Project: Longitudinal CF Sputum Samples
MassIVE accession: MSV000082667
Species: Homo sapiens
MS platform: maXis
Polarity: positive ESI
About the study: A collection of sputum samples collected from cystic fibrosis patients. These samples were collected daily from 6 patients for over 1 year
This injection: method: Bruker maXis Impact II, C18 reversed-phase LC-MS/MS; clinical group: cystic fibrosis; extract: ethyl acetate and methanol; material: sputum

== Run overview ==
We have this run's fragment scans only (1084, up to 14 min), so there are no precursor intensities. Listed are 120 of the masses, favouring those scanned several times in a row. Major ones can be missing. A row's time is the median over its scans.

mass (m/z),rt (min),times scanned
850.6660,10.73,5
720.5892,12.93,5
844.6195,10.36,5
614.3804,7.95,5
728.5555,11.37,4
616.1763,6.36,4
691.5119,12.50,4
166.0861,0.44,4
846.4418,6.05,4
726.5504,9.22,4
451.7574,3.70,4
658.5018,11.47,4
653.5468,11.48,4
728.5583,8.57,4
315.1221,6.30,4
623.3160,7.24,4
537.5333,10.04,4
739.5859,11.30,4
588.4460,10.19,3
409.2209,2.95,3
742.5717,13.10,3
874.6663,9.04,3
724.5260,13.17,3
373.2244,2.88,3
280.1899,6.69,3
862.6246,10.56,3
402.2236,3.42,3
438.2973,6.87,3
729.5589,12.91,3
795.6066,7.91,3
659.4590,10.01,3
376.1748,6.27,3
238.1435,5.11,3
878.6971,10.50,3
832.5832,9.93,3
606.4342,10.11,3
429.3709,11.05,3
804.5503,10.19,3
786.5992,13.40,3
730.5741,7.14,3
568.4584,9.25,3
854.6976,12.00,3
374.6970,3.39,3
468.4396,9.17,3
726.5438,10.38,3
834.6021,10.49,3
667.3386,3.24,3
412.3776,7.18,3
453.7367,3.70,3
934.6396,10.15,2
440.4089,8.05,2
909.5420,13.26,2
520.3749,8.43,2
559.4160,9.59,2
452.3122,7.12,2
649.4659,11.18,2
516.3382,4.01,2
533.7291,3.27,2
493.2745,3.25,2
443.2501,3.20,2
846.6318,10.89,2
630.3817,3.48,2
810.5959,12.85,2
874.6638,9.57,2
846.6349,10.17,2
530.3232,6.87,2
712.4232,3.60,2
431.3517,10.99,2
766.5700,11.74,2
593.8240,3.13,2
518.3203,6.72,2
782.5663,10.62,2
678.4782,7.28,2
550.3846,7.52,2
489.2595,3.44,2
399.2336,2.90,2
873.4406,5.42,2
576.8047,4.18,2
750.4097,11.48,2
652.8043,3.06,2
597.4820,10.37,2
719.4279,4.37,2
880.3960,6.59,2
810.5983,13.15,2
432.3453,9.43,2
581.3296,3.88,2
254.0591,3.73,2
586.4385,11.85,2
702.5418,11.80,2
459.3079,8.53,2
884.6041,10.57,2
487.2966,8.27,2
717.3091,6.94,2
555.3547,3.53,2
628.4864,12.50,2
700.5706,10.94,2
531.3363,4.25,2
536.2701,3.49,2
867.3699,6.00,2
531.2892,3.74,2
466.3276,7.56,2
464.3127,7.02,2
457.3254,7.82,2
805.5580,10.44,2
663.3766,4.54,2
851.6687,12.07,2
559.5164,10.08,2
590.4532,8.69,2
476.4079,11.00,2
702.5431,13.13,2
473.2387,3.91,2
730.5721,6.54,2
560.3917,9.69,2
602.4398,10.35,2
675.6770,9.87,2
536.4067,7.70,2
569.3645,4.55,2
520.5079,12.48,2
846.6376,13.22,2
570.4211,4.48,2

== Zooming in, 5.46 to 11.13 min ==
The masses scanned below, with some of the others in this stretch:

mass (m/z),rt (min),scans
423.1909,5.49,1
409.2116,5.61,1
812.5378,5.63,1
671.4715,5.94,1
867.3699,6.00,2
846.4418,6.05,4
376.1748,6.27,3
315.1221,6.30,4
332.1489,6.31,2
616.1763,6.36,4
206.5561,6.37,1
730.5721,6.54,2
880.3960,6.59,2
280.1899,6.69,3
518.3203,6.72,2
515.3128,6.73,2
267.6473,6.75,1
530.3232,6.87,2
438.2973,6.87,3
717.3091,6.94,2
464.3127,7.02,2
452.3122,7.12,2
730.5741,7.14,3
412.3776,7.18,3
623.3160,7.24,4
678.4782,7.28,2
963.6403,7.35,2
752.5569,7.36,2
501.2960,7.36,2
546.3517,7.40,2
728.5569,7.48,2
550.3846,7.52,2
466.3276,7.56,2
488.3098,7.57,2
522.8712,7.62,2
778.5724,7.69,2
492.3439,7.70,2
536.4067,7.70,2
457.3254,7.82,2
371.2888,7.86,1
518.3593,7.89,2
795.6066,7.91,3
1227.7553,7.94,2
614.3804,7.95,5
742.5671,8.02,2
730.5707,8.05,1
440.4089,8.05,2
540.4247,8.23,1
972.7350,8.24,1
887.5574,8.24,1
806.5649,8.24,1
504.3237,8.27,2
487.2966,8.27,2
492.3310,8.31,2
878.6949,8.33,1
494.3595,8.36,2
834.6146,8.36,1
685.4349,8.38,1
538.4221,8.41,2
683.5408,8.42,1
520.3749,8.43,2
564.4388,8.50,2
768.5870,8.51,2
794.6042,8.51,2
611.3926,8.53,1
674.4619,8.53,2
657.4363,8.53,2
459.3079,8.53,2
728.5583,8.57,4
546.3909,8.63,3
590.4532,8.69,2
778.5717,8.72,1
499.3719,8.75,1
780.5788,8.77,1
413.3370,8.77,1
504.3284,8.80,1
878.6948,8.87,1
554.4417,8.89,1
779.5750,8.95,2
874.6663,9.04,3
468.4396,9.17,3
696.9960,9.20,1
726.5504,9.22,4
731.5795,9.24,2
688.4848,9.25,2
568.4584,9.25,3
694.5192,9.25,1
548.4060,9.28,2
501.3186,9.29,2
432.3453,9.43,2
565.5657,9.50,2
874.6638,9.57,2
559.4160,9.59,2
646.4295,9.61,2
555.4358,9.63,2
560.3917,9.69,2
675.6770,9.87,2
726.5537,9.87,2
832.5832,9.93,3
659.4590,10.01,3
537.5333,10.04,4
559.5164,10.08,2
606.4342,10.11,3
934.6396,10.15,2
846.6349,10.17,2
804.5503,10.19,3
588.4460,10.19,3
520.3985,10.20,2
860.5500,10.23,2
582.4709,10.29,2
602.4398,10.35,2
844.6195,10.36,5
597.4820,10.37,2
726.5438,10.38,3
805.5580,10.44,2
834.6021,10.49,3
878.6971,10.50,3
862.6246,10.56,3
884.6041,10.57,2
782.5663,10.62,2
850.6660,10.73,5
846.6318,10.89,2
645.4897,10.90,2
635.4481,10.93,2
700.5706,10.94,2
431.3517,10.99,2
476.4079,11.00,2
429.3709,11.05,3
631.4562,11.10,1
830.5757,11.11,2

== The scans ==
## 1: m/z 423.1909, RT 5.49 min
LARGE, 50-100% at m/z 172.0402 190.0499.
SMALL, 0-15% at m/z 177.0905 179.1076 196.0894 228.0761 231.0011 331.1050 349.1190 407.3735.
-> Likely formula C24H26N2O5 ([M+H]+, ion C24H27N2O5+). (p = 0.82).
Peak formulas, by exact mass: m/z 177.0905 C11H13O2+; m/z 190.0499 C10H8NO3+; m/z 349.1190 C20H17N2O4+ (C4H10O lost)

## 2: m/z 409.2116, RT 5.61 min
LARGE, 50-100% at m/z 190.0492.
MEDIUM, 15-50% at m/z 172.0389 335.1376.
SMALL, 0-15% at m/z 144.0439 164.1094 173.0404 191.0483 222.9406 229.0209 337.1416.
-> Best ion formula, uncertain: C24H29N2O4+. This scan alone may not settle the call. (p = 0.69).
Peak formulas, by exact mass: m/z 144.0439 C9H6NO+; m/z 172.0389 C10H6NO2+; m/z 190.0492 C10H8NO3+; m/z 335.1376 C20H19N2O3+ (C4H10O lost)

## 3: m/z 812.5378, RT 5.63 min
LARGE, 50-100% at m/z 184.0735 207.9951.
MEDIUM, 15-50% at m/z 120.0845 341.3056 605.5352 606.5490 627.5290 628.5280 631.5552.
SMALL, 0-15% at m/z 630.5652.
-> Best ion formula, uncertain: C44H79NO10P+. This scan alone may not settle the call. (p = 0.77).
Peak formulas, by exact mass: m/z 341.3056 C21H41O3+; m/z 605.5352 C35H73O7+; m/z 628.5280 C40H70NO4+ (C4H9O6P lost)

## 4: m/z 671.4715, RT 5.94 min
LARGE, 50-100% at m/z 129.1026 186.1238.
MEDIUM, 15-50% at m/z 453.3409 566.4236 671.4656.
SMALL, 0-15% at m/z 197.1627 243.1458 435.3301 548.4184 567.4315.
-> Likely formula C33H62N6O8 ([M+H]+, ion C33H63N6O8+). (p = 0.79).
Peak formulas, by exact mass: m/z 129.1026 C6H13N2O+; m/z 186.1238 C8H16N3O2+; m/z 548.4184 C30H54N5O4+ (C3H9NO4 lost); m/z 567.4315 C27H59N4O8+ (C6H4N2 lost); m/z 671.4656 precursor

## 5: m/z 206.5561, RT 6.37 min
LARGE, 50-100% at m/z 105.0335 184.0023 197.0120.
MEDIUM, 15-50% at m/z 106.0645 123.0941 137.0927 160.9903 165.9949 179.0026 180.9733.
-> No confident formula. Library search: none.

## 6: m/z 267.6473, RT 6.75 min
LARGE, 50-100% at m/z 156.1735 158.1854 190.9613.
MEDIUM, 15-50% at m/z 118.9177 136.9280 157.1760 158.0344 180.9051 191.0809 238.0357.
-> No confident formula. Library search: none.

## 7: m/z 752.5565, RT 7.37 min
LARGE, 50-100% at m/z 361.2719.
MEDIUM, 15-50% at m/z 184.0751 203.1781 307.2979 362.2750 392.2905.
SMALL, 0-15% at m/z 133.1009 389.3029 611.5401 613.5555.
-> Composition C43H79NO7P+; not identified further. (p = 0.98). Class: Glycerophospholipids.
Peak formulas, by exact mass: m/z 133.1009 C10H13+; m/z 203.1781 C15H23+; m/z 307.2979 C21H39O+; m/z 361.2719 C23H37O3+; m/z 389.3029 C25H41O3+; m/z 392.2905 C20H43NO4P+; m/z 611.5401 C41H71O3+ (C2H8NO4P lost); m/z 613.5555 C41H73O3+ (C2H6NO4P lost)

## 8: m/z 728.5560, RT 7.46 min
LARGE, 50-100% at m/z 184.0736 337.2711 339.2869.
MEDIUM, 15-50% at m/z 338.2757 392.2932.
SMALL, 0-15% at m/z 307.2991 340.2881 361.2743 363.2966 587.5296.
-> Composition C41H79NO7P+; not identified further. (p = 1.00). Class: Glycerophospholipids.
Peak formulas, by exact mass: m/z 307.2991 C21H39O+; m/z 339.2869 C21H39O3+; m/z 361.2743 C23H37O3+

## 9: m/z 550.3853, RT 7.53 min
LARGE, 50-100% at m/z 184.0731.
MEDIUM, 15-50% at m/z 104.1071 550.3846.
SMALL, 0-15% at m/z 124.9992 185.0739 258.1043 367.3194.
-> Lipid: LPC 20:1 (C28H56NO7P, [M+H]+).
Peak formulas, by exact mass: m/z 104.1071 C5H14NO+; m/z 367.3194 C23H43O3+ (C5H14NO4P lost); m/z 550.3846 precursor

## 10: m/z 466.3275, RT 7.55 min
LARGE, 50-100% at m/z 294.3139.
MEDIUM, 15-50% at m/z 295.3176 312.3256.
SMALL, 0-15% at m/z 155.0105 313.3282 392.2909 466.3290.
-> Composition C23H49NO6P+; not identified further. (p = 1.00).
Peak formulas, by exact mass: m/z 294.3139 C20H40N+ (C3H9O6P lost); m/z 312.3256 C20H42NO+ (C3H7O5P lost); m/z 392.2909 C20H43NO4P+ (C3H6O2 lost); m/z 466.3290 precursor

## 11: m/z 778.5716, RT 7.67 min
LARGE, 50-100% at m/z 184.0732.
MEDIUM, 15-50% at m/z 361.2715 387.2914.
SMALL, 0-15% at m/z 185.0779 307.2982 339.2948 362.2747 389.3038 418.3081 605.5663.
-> Best ion formula, uncertain: C45H81NO7P+. (p = 0.74).
Peak formulas, by exact mass: m/z 307.2982 C21H39O+; m/z 361.2715 C23H37O3+; m/z 387.2914 C28H37N+•; m/z 389.3038 C25H41O3+; m/z 605.5663 C43H73O+ (C2H8NO6P lost)

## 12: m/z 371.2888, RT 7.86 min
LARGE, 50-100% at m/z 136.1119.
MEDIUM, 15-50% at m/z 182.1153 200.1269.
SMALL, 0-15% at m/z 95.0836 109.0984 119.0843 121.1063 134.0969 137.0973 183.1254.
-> Composition C20H39N2O4+; not identified further. (p = 0.98).
Peak formulas, by exact mass: m/z 119.0843 C9H11+; m/z 134.0969 C9H12N+; m/z 136.1119 C9H14N+; m/z 200.1269 C10H18NO3+ (C10H21NO lost)

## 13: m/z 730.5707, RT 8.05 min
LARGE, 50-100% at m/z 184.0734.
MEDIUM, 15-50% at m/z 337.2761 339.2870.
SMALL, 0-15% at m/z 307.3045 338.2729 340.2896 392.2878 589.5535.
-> Composition C41H81NO7P+; not identified further. (p = 1.00). Class: Glycerophospholipids.
Peak formulas, by exact mass: m/z 337.2761 C24H35N+•; m/z 339.2870 C21H39O3+

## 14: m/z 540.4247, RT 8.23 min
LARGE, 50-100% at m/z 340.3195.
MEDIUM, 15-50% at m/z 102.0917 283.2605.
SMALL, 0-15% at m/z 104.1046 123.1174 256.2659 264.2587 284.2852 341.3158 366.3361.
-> Best ion formula, uncertain: C31H58NO6+. This scan alone may not settle the call. (p = 0.87).
Peak formulas, by exact mass: m/z 102.0917 C5H12NO+; m/z 123.1174 C9H15+; m/z 340.3195 C21H42NO2+; m/z 366.3361 C23H44NO2+ (C8H14O4 lost)

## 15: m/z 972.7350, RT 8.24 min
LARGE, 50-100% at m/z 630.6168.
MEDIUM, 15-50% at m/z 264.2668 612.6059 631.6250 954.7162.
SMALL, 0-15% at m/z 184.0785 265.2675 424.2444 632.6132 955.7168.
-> Likely formula C54H101NO13 ([M+H]+, ion C54H102NO13+). (p = 0.88). Class: Sphingolipids.
Peak formulas, by exact mass: m/z 264.2668 C18H34N+; m/z 424.2444 C23H36O7+•; m/z 612.6059 C42H78NO+; m/z 630.6168 C42H80NO2+

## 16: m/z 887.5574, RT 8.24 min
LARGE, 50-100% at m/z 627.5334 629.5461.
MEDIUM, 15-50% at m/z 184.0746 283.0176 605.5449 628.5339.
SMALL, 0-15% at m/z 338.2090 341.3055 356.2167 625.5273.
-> Probably PI 38:4, C47H83O13P, as [M+H]+. This scan alone may not settle the call. (p = 0.77).
Peak formulas, by exact mass: m/z 338.2090 C19H30O5+•; m/z 341.3055 C21H41O3+; m/z 356.2167 C19H32O6+•; m/z 625.5273 C38H74O4P+; m/z 627.5334 C41H71O4+; m/z 629.5461 C41H73O4+

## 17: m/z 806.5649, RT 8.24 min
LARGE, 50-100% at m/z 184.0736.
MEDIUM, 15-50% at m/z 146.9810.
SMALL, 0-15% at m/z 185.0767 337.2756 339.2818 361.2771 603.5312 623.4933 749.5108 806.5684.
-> Probably PC 38:6, C46H80NO8P, as [M+H]+. (p = 0.74).
Peak formulas, by exact mass: m/z 361.2771 C26H35N+•; m/z 603.5312 C39H71O4+; m/z 749.5108 C43H74O8P+ (C3H7N lost); m/z 806.5684 precursor

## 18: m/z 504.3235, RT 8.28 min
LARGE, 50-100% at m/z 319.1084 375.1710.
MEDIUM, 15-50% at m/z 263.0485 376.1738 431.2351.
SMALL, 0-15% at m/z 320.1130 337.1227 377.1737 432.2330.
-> [M+NH4]+ of C29H43O4P; best candidate, uncertain: CC(C)(C)c1cc2c(c(C(C)(C)C)c1)OP(=O)(O)Oc1c(cc(C(C)(C)C)cc1C(C)(C)C)C2. (p = 0.58).
Ranked candidates for C29H43O4P [M+NH4]+: CC(C)(C)c1cc2c(c(C(C)(C)C)c1)OP(=O)(O)Oc1c(cc(C(C)(C)C)cc1C(C)(C)C)C2, p=0.58; not listed, p=0.42
Peak formulas, by exact mass: m/z 319.1084 C17H20O4P+ (C12H27N lost); m/z 375.1710 C21H28O4P+ (C8H19N lost); m/z 431.2351 C25H36O4P+ (C4H11N lost)

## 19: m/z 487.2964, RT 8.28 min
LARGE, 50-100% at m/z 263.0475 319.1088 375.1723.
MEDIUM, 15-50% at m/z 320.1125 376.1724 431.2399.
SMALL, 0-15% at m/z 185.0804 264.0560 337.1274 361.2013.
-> Comes out with scan 18, and the two masses fit one molecule, C29H43O4P, as [M+NH4]+ there and [M+H]+ here. [M+H]+ of C29H43O4P; best candidate, uncertain: CC(C)(C)c1cc2c(c(C(C)(C)C)c1)OP(=O)(O)Oc1c(cc(C(C)(C)C)cc1C(C)(C)C)C2. (p = 0.55).
Ranked candidates for C29H43O4P [M+H]+: CC(C)(C)c1cc2c(c(C(C)(C)C)c1)OP(=O)(O)Oc1c(cc(C(C)(C)C)cc1C(C)(C)C)C2, p=0.55; not listed, p=0.45
Peak formulas, by exact mass: m/z 319.1088 C17H20O4P+ (C12H24 lost); m/z 375.1723 C21H28O4P+ (C8H16 lost)

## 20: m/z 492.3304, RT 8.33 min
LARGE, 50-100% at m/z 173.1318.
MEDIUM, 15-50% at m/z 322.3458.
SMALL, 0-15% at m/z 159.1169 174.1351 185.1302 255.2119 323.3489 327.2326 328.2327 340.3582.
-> Likely formula C28H42O6 ([M+NH4]+, ion C28H46NO6+). (p = 0.90).
Ranked candidates for C28H42O6 [M+NH4]+: CC(=O)OCCOCCOCCOC(=O)C1(C)CCCC2(C)c3ccc(C(C)C)cc3CCC12 (in silico), p=0.16; not listed, p=0.84
Peak formulas, by exact mass: m/z 159.1169 C12H15+; m/z 173.1318 C13H17+; m/z 327.2326 C22H31O2+ (C6H15NO4 lost)

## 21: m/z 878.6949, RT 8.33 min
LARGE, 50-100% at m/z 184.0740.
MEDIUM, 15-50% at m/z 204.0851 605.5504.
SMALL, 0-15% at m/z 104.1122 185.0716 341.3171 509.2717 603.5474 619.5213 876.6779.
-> [M+H]+ of PC O-44:5, C52H96NO7P (rule-based lipid annotation).
Peak formulas, by exact mass: m/z 603.5474 C36H76O4P+; m/z 605.5504 C39H73O4+; m/z 619.5213 C39H72O3P+

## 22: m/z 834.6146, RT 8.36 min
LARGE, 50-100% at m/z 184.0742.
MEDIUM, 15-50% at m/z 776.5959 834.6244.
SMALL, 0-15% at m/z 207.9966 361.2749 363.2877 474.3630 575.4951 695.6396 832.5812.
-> Best ion formula, uncertain: C47H90KNO6P+. This ion alone may not settle the call. (p = 0.77).
Peak formulas, by exact mass: m/z 363.2877 C23H39O3+

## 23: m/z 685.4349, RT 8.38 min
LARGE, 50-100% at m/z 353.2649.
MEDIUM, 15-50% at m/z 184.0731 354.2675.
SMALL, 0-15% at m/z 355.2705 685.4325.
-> Composition C42H63NaO4P+; not identified further. This ion alone may not settle the call.

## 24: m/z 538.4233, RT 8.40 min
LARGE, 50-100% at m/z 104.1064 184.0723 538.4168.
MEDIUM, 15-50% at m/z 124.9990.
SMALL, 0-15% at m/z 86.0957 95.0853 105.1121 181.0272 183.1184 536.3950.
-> Fragments with one fitting formula: 104.1064 C5H14NO+, 95.0853 C7H11+, 86.0957 C5H12N+. Candidate ion formulas, none certain: C28H61NO6P+, score 0.32. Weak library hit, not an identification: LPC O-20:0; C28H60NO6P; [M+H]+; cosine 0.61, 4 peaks.

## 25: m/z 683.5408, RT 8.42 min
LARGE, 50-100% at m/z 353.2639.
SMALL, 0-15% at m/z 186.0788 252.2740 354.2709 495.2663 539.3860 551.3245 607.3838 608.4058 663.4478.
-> Composition C38H76NaO8+; not identified further. This scan alone may not settle the call. (p = 0.93).
Peak formulas, by exact mass: m/z 353.2639 C19H38NaO4+

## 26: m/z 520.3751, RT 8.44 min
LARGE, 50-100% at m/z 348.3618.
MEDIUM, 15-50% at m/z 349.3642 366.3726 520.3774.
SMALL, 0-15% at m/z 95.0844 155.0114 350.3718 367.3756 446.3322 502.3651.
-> Probably LPE O-22:2, C27H54NO6P, as [M+H]+. This scan alone may not settle the call. (p = 0.83).
Peak formulas, by exact mass: m/z 348.3618 C24H46N+ (C3H9O6P lost); m/z 366.3726 C24H48NO+ (C3H7O5P lost); m/z 520.3774 precursor

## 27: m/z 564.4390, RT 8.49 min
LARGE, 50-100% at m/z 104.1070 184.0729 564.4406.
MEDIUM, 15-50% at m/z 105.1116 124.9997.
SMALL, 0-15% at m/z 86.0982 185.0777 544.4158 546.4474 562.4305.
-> A weak lead: LPC O-22:1, C30H62NO6P, [M+H]+. This scan alone may not settle the call. (p = 0.53).
Peak formulas, by exact mass: m/z 104.1070 C5H14NO+; m/z 124.9997 C2H6O4P+; m/z 564.4406 precursor

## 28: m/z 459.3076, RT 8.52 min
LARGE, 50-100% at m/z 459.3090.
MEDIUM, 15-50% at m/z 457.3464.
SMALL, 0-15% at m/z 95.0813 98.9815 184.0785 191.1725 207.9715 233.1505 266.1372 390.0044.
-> Best ion formula, uncertain: C26H44NaO5+. This ion alone may not settle the call.

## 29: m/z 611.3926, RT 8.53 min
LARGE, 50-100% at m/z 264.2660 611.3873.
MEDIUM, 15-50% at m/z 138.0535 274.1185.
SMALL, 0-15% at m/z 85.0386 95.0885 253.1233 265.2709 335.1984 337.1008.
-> No confident formula. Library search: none.

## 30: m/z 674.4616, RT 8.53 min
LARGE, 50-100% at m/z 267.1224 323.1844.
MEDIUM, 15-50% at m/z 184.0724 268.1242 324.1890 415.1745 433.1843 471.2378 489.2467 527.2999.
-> Likely CC(C)(C)c1cc(CCC(=O)OCC(CO)(CO)COC(=O)CCc2cc(C(C)(C)C)c(O)c(C(C)(C)C)c2)cc(C(C)(C)C)c1O (C39H60O8, [M+NH4]+). (p = 0.78).
Ranked candidates for C39H60O8 [M+NH4]+: CC(C)(C)c1cc(CCC(=O)OCC(CO)(CO)COC(=O)CCc2cc(C(C)(C)C)c(O)c(C(C)(C)C)c2)cc(C(C)(C)C)c1O, p=0.78; not listed, p=0.22
Peak formulas, by exact mass: m/z 267.1224 C14H19O5+; m/z 323.1844 C18H27O5+; m/z 433.1843 C23H29O8+; m/z 489.2467 C27H37O8+ (C12H27N lost)

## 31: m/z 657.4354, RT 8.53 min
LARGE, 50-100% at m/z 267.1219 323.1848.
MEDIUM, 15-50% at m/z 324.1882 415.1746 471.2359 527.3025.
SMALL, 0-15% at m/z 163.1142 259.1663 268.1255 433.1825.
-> Elutes with scan 30, and the two masses fit one molecule, C39H60O8, as [M+NH4]+ there and [M+H]+ here. [M+H]+ of C39H60O8; best candidate, uncertain: CC(C)(C)c1cc(CCC(=O)OCC(CO)(CO)COC(=O)CCc2cc(C(C)(C)C)c(O)c(C(C)(C)C)c2)cc(C(C)(C)C)c1O. (p = 0.64). Class: Benzene and substituted derivatives.
Ranked candidates for C39H60O8 [M+H]+: CC(C)(C)c1cc(CCC(=O)OCC(CO)(CO)COC(=O)CCc2cc(C(C)(C)C)c(O)c(C(C)(C)C)c2)cc(C(C)(C)C)c1O, p=0.64; CC(C)(C)c1cc(CCC(=O)OCC(C)(COC(=O)CCc2cc(C(C)(C)C)c(O)c(C(C)(C)C)c2)C(O)O)cc(C(C)(C)C)c1O, p=0.07; not listed, p=0.29
Peak formulas, by exact mass: m/z 267.1219 C14H19O5+; m/z 323.1848 C18H27O5+; m/z 415.1746 C23H27O7+; m/z 433.1825 C23H29O8+; m/z 471.2359 C27H35O7+ (C12H26O lost)

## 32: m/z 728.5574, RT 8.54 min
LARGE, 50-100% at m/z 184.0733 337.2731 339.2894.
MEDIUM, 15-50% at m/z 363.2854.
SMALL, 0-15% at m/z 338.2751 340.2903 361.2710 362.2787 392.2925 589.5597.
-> Composition C41H79NO7P+; not identified further. This scan alone may not settle the call. (p = 0.96).
Peak formulas, by exact mass: m/z 337.2731 C21H37O3+; m/z 339.2894 C21H39O3+

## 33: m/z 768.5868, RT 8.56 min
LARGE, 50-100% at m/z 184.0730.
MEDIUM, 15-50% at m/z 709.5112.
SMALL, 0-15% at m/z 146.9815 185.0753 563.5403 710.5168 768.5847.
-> Best ion formula, uncertain: C44H83NO7P+. This scan alone may not settle the call. (p = 0.78).
Peak formulas, by exact mass: m/z 563.5403 C37H71O3+; m/z 768.5847 precursor

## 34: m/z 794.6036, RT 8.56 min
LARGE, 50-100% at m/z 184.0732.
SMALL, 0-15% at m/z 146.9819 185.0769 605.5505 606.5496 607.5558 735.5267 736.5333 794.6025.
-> A weak lead: PC O-38:5, C46H84NO7P, [M+H]+. This scan alone may not settle the call. (p = 0.69).
Peak formulas, by exact mass: m/z 605.5505 C39H73O4+ (C7H12NO3P lost); m/z 794.6025 precursor

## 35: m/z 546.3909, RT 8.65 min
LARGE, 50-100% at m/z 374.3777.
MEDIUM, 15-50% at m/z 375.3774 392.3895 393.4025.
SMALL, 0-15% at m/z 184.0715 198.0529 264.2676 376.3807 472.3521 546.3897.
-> No confident formula. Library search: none.

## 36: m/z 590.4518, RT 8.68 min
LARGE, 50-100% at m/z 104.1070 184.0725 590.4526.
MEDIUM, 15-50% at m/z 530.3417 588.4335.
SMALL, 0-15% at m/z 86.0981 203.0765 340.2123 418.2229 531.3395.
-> A weak lead: LPC O-24:2, C32H64NO6P, [M+H]+. (p = 0.58).
Peak formulas, by exact mass: m/z 104.1070 C5H14NO+; m/z 590.4526 precursor

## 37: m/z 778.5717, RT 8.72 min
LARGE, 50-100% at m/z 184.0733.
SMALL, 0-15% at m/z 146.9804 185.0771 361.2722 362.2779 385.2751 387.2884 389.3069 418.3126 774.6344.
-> Likely formula C45H80NO7P ([M+H]+, ion C45H81NO7P+). (p = 0.73).
Peak formulas, by exact mass: m/z 361.2722 C23H37O3+; m/z 387.2884 C25H39O3+

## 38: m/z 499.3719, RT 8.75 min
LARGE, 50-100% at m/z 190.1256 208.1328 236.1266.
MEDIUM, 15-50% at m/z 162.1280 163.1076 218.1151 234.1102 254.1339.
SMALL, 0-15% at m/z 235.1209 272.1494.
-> Fragments with one fitting formula: 163.1076 C6H15N2O3+, 162.1280 C11H16N+. No confident formula. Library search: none.

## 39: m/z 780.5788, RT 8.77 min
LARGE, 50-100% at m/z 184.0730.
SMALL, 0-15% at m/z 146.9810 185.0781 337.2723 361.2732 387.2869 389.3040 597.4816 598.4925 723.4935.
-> Best ion formula, uncertain: C45H81NO7P+.

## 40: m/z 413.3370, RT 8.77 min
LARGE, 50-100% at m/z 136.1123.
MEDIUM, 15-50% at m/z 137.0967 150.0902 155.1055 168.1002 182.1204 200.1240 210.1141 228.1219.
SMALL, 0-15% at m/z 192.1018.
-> Best ion formula, uncertain: C23H45N2O4+. This scan alone may not settle the call. (p = 0.76).
Peak formulas, by exact mass: m/z 136.1123 C9H14N+; m/z 137.0967 C9H13O+; m/z 150.0902 C9H12NO+; m/z 155.1055 C9H15O2+; m/z 192.1018 C11H14NO2+; m/z 228.1219 C11H18NO4+ (C12H27N lost)

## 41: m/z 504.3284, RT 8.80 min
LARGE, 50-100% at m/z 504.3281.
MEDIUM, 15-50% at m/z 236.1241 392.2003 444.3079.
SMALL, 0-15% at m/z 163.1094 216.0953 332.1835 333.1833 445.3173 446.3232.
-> Neutral losses: C2H4O2 to 444.3079. No confident formula. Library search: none.

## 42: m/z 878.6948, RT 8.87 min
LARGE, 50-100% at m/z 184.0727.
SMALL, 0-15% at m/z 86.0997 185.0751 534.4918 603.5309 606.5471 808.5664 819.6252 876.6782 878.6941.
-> Probably PC O-44:5, C52H96NO7P, as [M+H]+. (p = 0.79).
Peak formulas, by exact mass: m/z 603.5309 C39H71O4+; m/z 878.6941 precursor

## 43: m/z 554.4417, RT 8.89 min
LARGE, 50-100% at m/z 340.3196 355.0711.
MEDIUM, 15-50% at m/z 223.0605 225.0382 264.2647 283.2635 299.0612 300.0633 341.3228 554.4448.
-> Best ion formula, uncertain: C32H60NO6+. This scan alone may not settle the call.

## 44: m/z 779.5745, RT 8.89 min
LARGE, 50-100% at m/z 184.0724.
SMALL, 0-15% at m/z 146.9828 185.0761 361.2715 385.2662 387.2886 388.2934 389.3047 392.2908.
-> Best ion formula, uncertain: C45H81NO7P+.

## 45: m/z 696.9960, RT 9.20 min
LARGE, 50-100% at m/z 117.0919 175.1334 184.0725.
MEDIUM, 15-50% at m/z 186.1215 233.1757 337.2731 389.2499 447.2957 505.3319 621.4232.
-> No confident formula. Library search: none.

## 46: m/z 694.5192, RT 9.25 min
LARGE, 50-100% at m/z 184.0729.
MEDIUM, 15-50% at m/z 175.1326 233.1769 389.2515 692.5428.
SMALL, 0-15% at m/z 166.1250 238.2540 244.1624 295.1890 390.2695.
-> No confident formula. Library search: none.

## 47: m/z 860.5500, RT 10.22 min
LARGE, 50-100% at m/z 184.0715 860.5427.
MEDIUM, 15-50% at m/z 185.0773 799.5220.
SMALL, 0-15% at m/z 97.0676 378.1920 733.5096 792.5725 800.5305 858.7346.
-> Neutral losses: C2H4O2 to 800.5305. No confident formula. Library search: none.

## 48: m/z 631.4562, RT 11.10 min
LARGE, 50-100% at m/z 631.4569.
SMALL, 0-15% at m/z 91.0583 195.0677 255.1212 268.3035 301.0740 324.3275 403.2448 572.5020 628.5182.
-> Best ion formula, uncertain: C38H63O7+. This ion alone may not settle the call.

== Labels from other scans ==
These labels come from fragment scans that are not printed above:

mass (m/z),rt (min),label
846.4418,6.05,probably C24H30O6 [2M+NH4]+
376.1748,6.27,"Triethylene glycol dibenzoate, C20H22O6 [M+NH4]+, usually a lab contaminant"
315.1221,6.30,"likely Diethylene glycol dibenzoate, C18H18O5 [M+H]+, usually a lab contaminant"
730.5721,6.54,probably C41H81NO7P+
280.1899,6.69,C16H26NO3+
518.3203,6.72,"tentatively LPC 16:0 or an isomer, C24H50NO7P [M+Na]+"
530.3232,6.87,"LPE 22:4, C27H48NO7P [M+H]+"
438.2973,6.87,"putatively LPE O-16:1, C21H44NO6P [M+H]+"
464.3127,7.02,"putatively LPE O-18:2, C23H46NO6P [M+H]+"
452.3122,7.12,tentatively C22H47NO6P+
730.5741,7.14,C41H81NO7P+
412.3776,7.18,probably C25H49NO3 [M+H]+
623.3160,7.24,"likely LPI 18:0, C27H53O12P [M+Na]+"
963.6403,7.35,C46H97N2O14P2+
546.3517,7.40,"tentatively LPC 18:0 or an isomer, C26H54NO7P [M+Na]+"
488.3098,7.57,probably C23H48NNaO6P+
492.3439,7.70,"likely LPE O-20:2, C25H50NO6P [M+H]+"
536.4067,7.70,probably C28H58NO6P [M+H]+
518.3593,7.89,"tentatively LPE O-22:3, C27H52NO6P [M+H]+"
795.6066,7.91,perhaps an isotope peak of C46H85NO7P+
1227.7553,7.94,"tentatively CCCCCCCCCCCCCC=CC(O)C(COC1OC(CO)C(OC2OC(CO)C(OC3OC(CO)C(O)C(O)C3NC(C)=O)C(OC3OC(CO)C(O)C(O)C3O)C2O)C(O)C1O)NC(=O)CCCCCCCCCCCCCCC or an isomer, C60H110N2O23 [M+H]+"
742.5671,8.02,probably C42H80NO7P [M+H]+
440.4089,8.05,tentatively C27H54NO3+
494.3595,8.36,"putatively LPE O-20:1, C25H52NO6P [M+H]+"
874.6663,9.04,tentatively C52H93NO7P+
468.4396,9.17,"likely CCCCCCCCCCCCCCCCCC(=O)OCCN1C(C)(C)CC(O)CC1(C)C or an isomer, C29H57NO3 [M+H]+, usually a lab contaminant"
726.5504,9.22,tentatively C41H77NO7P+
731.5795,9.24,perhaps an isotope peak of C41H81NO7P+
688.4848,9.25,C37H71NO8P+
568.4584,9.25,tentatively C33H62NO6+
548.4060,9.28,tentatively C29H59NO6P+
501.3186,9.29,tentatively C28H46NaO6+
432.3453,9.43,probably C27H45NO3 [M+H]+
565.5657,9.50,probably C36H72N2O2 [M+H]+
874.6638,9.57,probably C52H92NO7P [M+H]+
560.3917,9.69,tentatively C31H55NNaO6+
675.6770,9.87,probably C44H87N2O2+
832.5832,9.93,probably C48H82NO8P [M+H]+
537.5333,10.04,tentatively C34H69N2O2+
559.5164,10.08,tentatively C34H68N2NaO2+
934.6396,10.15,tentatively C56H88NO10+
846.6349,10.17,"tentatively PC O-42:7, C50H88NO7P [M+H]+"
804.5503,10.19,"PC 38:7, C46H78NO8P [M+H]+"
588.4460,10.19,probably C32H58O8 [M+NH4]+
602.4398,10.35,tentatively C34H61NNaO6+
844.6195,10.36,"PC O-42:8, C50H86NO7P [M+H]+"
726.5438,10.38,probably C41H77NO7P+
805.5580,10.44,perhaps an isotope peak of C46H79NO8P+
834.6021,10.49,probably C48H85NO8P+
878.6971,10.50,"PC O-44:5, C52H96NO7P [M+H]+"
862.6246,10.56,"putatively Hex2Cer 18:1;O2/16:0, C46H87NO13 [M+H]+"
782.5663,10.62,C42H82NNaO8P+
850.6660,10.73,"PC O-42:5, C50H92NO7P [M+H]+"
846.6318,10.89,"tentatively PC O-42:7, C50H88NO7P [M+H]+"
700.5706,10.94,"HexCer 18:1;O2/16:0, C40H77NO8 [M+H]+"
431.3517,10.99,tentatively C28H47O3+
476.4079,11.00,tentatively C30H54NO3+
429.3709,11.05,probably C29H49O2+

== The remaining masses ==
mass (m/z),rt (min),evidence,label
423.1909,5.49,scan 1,probably C24H26N2O5 [M+H]+
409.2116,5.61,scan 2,tentatively C24H29N2O4+
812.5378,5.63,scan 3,tentatively C44H79NO10P+
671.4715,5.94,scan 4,probably C33H62N6O8 [M+H]+
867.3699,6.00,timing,probably [2M+K]+ of the molecule that gives 846.4418 (C24H30O6)
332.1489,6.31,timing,"probably [M+NH4]+ of the molecule that gives 315.1221 (likely Diethylene glycol dibenzoate), usually a lab contaminant"
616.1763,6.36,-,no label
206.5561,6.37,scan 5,no label
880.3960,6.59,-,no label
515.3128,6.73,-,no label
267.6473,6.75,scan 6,no label
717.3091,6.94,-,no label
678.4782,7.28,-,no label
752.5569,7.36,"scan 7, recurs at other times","C43H79NO7P+ (perhaps background, or a peak's tail)"
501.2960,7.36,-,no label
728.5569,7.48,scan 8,C41H79NO7P+
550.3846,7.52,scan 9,"LPC 20:1, C28H56NO7P [M+H]+"
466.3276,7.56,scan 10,C23H49NO6P+
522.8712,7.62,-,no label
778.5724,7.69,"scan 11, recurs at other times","tentatively C45H81NO7P+ (perhaps background, or a peak's tail)"
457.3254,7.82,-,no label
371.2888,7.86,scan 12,C20H39N2O4+
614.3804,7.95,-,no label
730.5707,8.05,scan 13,C41H81NO7P+
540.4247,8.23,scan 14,tentatively C31H58NO6+
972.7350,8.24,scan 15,probably C54H101NO13 [M+H]+
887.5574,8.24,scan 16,"likely PI 38:4, C47H83O13P [M+H]+"
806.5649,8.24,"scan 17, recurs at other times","likely PC 38:6, C46H80NO8P [M+H]+ (perhaps background, or a peak's tail)"
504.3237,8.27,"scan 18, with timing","probably [M+NH4]+ of the molecule that gives 487.2966 (C29H43O4P), usually a lab contaminant"
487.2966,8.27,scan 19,"tentatively CC(C)(C)c1cc2c(c(C(C)(C)C)c1)OP(=O)(O)Oc1c(cc(C(C)(C)C)cc1C(C)(C)C)C2, C29H43O4P [M+H]+, usually a lab contaminant"
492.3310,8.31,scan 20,probably C28H42O6 [M+NH4]+
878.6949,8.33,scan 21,"PC O-44:5, C52H96NO7P [M+H]+"
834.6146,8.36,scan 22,tentatively C47H90KNO6P+
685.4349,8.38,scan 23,probably C42H63NaO4P+
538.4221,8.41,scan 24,no label
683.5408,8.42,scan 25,probably C38H76NaO8+
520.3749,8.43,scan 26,"likely LPE O-22:2, C27H54NO6P [M+H]+"
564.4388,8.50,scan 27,"tentatively LPC O-22:1, C30H62NO6P [M+H]+"
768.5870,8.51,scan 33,tentatively C44H83NO7P+
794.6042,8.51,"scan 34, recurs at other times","tentatively PC O-38:5, C46H84NO7P [M+H]+ (perhaps background, or a peak's tail)"
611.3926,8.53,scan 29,no label
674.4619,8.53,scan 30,"likely CC(C)(C)c1cc(CCC(=O)OCC(CO)(CO)COC(=O)CCc2cc(C(C)(C)C)c(O)c(C(C)(C)C)c2)cc(C(C)(C)C)c1O, C39H60O8 [M+NH4]+, usually a lab contaminant"
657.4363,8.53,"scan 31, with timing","probably [M+H]+ of the molecule that gives 674.4619 (C39H60O8), usually a lab contaminant"
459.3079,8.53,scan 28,tentatively C26H44NaO5+
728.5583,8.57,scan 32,probably C41H79NO7P+
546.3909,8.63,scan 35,no label
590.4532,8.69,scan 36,"tentatively LPC O-24:2, C32H64NO6P [M+H]+"
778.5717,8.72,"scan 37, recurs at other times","probably C45H80NO7P [M+H]+ (perhaps background, or a peak's tail)"
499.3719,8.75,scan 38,no label
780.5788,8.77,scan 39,perhaps an isotope peak of C45H81NO7P+
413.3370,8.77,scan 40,tentatively C23H45N2O4+
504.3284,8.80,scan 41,no label
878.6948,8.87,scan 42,"likely PC O-44:5, C52H96NO7P [M+H]+"
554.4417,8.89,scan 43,tentatively C32H60NO6+
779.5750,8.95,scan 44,perhaps an isotope peak of C45H81NO7P+
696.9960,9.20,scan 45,no label
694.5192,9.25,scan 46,no label
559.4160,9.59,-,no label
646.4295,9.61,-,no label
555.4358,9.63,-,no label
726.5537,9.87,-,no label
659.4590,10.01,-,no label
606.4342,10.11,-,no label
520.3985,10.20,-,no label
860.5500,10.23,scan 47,no label
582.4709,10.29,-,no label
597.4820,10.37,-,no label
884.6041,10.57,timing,probably [M+Na]+ of the molecule that gives 862.6246 (putatively Hex2Cer 18:1;O2/16:0)
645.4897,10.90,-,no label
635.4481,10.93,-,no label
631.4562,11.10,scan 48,tentatively C38H63O7+
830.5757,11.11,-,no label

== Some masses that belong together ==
- At 6.05 min, 2 masses probably come from one molecule, C24H30O6: 846.4418 [2M+NH4]+ and 867.3699 [2M+K]+.
- At 6.30 min, 2 masses probably come from one molecule, likely Diethylene glycol dibenzoate (C18H18O5), usually a lab contaminant: 315.1221 [M+H]+ and 332.1489 [M+NH4]+.
- At 8.27 min, 2 masses probably come from one molecule, tentatively CC(C)(C)c1cc2c(c(C(C)(C)C)c1)OP(=O)(O)Oc1c(cc(C(C)(C)C)cc1C(C)(C)C)C2 (C29H43O4P), usually a lab contaminant: 487.2966 [M+H]+ and 504.3237 [M+NH4]+.
- At 8.53 min, 2 masses probably come from one molecule, likely CC(C)(C)c1cc(CCC(=O)OCC(CO)(CO)COC(=O)CCc2cc(C(C)(C)C)c(O)c(C(C)(C)C)c2)cc(C(C)(C)C)c1O (C39H60O8), usually a lab contaminant: 674.4619 [M+NH4]+ and 657.4363 [M+H]+.
- At 10.56 min, 2 masses probably come from one molecule, putatively Hex2Cer 18:1;O2/16:0 (C46H87NO13): 862.6246 [M+H]+ and 884.6041 [M+Na]+.